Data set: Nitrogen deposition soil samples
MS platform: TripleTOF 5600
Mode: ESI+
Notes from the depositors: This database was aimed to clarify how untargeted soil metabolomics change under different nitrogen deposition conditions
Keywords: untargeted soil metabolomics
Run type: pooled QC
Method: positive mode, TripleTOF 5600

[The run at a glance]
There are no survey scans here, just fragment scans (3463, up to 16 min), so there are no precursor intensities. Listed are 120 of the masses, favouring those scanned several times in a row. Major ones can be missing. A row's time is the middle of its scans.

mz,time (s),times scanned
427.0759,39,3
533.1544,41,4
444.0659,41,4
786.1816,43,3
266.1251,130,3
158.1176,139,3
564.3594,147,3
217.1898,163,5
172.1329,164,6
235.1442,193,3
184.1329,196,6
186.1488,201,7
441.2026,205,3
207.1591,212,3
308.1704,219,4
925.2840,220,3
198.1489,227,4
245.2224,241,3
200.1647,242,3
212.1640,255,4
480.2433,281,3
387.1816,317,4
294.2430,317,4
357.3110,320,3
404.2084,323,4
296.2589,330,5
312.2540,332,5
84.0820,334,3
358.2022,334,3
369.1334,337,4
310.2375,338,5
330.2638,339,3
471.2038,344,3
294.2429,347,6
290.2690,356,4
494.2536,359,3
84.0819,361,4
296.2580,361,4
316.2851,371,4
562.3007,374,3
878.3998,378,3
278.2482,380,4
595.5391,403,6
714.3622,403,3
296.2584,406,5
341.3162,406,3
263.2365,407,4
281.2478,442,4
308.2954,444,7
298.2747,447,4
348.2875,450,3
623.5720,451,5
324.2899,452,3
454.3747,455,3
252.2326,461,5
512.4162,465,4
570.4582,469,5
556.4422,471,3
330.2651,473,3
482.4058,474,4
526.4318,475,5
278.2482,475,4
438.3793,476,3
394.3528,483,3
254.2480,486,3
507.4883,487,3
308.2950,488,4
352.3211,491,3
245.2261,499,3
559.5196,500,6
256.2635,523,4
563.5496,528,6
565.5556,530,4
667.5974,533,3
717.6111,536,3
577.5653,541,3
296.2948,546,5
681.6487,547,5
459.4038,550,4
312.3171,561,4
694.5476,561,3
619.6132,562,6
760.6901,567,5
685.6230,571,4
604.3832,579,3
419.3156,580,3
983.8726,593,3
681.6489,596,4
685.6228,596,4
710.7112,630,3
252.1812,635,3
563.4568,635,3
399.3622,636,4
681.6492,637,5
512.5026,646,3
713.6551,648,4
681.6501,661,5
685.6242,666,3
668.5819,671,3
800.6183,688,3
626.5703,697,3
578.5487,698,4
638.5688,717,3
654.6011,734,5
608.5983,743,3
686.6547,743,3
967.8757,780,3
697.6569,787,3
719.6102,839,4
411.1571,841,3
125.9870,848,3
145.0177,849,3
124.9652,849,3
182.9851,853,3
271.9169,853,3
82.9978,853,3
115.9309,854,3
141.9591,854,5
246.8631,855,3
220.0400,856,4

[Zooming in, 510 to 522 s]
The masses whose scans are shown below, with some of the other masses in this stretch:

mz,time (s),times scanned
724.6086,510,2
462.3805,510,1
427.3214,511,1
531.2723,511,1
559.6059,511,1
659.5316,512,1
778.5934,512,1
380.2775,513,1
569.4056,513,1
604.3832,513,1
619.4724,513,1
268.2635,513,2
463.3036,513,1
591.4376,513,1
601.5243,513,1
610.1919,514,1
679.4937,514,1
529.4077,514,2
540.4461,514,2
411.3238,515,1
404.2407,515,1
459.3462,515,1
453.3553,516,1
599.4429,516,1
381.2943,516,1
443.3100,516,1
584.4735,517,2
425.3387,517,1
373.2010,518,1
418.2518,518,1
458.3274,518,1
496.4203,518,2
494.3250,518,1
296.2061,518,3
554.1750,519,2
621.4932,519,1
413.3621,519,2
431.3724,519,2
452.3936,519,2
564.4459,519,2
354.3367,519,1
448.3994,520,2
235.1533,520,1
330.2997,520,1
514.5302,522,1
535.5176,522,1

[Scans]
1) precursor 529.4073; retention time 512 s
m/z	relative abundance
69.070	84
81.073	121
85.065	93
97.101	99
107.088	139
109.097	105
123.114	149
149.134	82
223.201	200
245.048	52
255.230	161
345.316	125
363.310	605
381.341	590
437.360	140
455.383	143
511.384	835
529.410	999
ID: Ion formula probably C30H57O7+. This scan alone may not settle the call.

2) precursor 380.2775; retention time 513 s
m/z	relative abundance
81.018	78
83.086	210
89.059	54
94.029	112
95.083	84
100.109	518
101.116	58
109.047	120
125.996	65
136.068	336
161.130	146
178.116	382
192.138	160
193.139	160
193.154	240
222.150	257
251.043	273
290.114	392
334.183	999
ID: Low-mass fragments fit 89.059 C4H9O2+, 83.086 C6H11+. No confident formula. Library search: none.

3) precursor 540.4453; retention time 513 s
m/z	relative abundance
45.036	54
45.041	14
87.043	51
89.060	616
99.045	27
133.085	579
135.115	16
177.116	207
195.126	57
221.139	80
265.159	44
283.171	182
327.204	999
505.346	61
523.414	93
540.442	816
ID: Low-mass fragments fit 89.060 C4H9O2+, 87.043 C4H7O2+. Possible markers: 89.060 (polyethylene glycol unit). No confident formula. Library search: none.

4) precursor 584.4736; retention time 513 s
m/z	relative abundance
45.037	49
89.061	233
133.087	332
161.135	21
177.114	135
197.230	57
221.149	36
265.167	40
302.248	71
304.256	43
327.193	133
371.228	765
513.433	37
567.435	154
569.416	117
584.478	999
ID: Likely formula C30H62O9 ([M+NH4]+, ion C30H66NO9+). Estimated probability 0.79. Class: Organooxygen compounds.
Peak assignments: 584.478 C30H66NO9+ precursor; 371.228 C16H35O9+; 302.248 C20H32NO+; 177.114 C8H17O4+; 133.087 C6H13O3+; 89.061 C4H9O2+
Ranked candidates for C30H62O9 [M+NH4]+: 0.45 CCCCCCCCCCCCCCOCCOCCOCCOCCOCCOCCOCCOCCO; 0.03 CCCCCCCCCCCCC(C)OCCOCCOCCOCCOCCOCCOCCOCCO (in silico); 0.52 other

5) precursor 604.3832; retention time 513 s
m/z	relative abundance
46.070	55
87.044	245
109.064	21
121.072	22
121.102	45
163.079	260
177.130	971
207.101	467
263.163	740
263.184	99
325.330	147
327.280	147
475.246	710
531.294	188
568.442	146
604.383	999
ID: Ion formula probably C34H54NO8+.

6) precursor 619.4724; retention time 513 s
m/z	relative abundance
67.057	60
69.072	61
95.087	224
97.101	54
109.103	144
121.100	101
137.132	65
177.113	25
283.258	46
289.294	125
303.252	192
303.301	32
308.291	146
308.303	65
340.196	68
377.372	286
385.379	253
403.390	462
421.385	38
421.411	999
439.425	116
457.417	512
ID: Ion formula probably C34H67O9+. This scan alone may not settle the call.

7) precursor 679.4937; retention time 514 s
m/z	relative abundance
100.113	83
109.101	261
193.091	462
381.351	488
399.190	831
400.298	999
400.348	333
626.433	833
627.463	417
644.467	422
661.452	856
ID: Low-mass fragments fit 109.101 C8H13+, 100.113 C6H14N+. No confident formula. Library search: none.

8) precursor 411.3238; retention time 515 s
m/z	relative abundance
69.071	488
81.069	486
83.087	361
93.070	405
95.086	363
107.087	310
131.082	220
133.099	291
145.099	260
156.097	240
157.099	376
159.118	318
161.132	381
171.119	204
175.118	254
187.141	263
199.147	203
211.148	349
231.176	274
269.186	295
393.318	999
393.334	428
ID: Low-mass fragments fit 159.118 C12H15+, 95.086 C7H11+, 93.070 C7H9+, 83.087 C6H11+, 69.071 C5H9+. No confident formula. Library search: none.

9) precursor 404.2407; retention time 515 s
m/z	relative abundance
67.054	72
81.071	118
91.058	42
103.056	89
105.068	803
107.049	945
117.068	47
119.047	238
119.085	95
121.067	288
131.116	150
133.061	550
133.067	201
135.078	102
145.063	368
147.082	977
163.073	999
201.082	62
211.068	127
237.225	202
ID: Composition C23H34NO5+; not identified further. This scan alone may not settle the call. Much of the strong signal is not assigned to this ion.

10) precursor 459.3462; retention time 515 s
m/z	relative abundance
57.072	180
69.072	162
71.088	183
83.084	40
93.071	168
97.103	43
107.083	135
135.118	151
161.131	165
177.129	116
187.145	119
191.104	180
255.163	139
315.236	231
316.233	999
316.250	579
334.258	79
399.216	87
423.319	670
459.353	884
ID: Low-mass fragments fit 135.118 C10H15+, 93.071 C7H9+. No confident formula. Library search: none.

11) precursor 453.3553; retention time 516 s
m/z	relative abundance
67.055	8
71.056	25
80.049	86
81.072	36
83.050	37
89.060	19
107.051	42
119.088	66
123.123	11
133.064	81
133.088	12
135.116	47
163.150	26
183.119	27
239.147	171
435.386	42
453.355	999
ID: Composition C25H50NaO5+; not identified further. Another ion of the same compound would help confirm this.

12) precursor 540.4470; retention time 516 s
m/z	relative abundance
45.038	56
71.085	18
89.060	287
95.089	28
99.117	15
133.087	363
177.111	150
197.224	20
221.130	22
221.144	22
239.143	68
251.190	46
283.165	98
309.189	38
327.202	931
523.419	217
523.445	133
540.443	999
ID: Likely formula C28H58O8 ([M+NH4]+, ion C28H62NO8+). Estimated probability 0.85.
Peak assignments: 540.443 C28H62NO8+ precursor; 523.419 C28H59O8+ (NH3 lost); 327.202 C14H31O8+
Ranked candidates for C28H58O8 [M+NH4]+: 0.26 CCCCCCCCCCCCCCOCCOCCOCCOCCOCCOCCOCCO; 0.06 CCCCCCCCCCCCC(C)OCCOCCOCCOCCOCCOCCOCCO (in silico); 0.68 other

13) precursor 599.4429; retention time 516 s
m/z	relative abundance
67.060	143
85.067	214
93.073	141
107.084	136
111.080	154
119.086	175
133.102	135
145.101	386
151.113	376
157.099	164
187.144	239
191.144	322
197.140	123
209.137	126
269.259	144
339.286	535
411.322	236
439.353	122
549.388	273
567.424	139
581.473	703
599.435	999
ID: Low-mass fragments fit 151.113 C10H15O+, 145.101 C11H13+, 133.102 C10H13+, 119.086 C9H11+. No confident formula. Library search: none.

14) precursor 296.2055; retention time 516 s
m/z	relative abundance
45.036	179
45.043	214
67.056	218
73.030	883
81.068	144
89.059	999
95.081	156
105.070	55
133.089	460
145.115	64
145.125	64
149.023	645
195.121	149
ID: Ion formula probably C13H30NO6+. This scan alone may not settle the call. Estimated probability 0.87.
Peak assignments: 195.121 C8H19O5+ (C5H11NO lost); 105.070 C8H9+; 89.059 C4H9O2+; 73.030 C3H5O2+

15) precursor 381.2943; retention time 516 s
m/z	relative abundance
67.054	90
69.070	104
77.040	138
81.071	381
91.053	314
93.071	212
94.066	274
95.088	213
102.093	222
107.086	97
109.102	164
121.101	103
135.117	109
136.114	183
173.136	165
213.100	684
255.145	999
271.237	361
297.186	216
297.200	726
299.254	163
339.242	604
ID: Low-mass fragments fit 121.101 C9H13+, 109.102 C8H13+, 107.086 C8H11+, 94.066 C6H8N+, 93.071 C7H9+, 77.040 C6H5+, 69.070 C5H9+. No confident formula. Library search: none.

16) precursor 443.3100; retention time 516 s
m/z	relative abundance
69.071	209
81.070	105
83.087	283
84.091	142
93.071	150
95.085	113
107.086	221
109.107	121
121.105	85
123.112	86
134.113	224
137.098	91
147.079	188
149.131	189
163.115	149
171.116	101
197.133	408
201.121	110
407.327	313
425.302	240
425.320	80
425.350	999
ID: Losses from the precursor: H2O to 425.302. Low-mass fragments fit 107.086 C8H11+, 93.071 C7H9+, 83.087 C6H11+, 69.071 C5H9+. No confident formula. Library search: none.

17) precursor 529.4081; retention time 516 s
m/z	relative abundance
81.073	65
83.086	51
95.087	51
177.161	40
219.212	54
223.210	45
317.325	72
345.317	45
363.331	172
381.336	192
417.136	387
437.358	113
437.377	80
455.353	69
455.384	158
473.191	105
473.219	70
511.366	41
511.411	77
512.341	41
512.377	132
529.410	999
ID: Ion formula probably C30H57O7+. This scan alone may not settle the call.

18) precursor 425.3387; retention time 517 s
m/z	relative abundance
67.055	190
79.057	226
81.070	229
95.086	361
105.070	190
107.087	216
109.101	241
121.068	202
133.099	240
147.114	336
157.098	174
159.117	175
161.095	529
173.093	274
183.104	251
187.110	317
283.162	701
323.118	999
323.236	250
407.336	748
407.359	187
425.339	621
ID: Ion formula probably C29H45O2+. This scan alone may not settle the call.

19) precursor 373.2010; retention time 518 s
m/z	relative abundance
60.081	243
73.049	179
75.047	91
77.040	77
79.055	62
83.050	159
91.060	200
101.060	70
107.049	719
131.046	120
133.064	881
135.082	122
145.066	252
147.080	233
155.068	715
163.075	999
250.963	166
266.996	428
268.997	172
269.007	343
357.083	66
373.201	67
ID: Likely formula C22H28O5 ([M+H]+, ion C22H29O5+). Estimated probability 0.87.
Peak assignments: 373.201 C22H29O5+ precursor; 163.075 C10H11O2+; 147.080 C10H11O+; 133.064 C9H9O+; 107.049 C7H7O+; 101.060 C5H9O2+; 83.050 C5H7O+; 79.055 C6H7+
Ranked candidates for C22H28O5 [M+H]+: 0.09 CC=Cc1ccc(OC(C)C(OCC)c2ccc(O)c(OC)c2)c(OC)c1; 0.07 C=CCc1ccc(OC(C)C(OCC)c2ccc(O)c(OC)c2)c(OC)c1; 0.84 other

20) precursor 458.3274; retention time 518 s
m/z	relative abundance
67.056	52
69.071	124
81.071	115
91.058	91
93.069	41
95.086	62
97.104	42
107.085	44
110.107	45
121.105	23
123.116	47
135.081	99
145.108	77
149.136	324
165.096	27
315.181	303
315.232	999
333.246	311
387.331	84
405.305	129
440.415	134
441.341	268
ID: Composition C28H44NO4+; not identified further. This scan alone may not settle the call. Estimated probability 0.94.
Peak assignments: 315.232 C21H31O2+ (C7H13NO2 lost); 135.081 C9H11O+; 107.085 C8H11+; 95.086 C7H11+; 93.069 C7H9+; 81.071 C6H9+; 69.071 C5H9+

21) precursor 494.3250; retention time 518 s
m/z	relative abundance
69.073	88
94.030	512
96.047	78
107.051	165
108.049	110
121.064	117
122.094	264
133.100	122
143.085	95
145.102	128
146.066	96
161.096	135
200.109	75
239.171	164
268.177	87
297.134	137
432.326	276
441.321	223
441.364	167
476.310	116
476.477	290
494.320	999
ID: Low-mass fragments fit 145.102 C11H13+. No confident formula. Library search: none.

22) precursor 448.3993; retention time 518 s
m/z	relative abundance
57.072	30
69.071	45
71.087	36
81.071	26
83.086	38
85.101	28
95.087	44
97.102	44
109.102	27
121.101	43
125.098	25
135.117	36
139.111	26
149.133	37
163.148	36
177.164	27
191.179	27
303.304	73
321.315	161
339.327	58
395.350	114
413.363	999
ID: Tentatively the lipid MG 22:0;O (C25H50O5, [M+NH4]+). Estimated probability 0.67.
Peak assignments: 413.363 C25H49O4+ (H2O + NH3 lost); 395.350 C25H47O3+ (2 H2O + NH3 lost); 339.327 C22H43O2+; 321.315 C22H41O+; 303.304 C22H39+; 121.101 C9H13+; 97.102 C7H13+; 95.087 C7H11+; 69.071 C5H9+

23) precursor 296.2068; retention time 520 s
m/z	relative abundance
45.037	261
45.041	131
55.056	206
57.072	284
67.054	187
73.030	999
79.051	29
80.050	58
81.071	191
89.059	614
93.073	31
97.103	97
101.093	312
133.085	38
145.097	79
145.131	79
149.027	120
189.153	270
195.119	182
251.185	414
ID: Losses from the precursor: CH3NO to 251.185. Low-mass fragments fit 145.097 C6H13N2O2+, 89.059 C4H9O2+, 81.071 C6H9+, 80.050 C5H6N+, 67.054 C5H7+. Possible markers: 89.059 (polyethylene glycol unit). No confident formula. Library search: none.

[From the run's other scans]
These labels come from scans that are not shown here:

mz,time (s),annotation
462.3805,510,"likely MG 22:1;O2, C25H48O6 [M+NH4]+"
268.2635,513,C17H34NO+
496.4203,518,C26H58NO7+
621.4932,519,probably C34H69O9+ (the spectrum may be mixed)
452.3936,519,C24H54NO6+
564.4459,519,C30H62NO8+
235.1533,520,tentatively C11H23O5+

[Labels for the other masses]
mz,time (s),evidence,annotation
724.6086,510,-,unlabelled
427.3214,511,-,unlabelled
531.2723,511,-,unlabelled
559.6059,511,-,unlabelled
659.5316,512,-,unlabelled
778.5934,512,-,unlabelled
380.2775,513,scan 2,unlabelled
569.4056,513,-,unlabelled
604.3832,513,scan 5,tentatively C34H54NO8+
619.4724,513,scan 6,tentatively C34H67O9+
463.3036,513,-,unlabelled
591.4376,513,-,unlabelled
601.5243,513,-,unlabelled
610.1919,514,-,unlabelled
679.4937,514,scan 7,unlabelled
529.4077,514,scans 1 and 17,tentatively C30H57O7+
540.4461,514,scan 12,probably C28H58O8 [M+NH4]+
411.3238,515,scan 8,unlabelled
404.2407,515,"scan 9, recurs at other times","probably C23H34NO5+ (the spectrum may be mixed) (perhaps background, or a peak's tail)"
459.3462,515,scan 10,unlabelled
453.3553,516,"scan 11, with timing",probably [M+Na]+ of the molecule that gives 448.3994 (tentatively MG 22:0;O)
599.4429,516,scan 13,unlabelled
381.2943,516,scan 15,unlabelled
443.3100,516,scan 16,unlabelled
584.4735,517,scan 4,probably C30H62O9 [M+NH4]+
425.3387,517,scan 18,tentatively C29H45O2+
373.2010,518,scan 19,probably C22H28O5 [M+H]+
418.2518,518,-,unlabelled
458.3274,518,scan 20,probably C28H44NO4+
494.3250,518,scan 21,unlabelled
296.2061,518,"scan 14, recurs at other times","tentatively C13H30NO6+ (perhaps background, or a peak's tail)"
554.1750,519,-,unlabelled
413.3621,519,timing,probably [M+H-H2O]+ of the molecule that gives 448.3994 (tentatively MG 22:0;O)
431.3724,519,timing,probably [M+H]+ of the molecule that gives 448.3994 (tentatively MG 22:0;O)
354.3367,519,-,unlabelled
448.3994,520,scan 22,"tentatively MG 22:0;O, C25H50O5 [M+NH4]+"
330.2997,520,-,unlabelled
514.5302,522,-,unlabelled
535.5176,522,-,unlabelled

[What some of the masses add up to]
- At 520 s, 4 masses probably come from one molecule, tentatively MG 22:0;O (C25H50O5): 448.3994 [M+NH4]+, 431.3724 [M+H]+, 453.3553 [M+Na]+ and 413.3621 [M+H-H2O]+.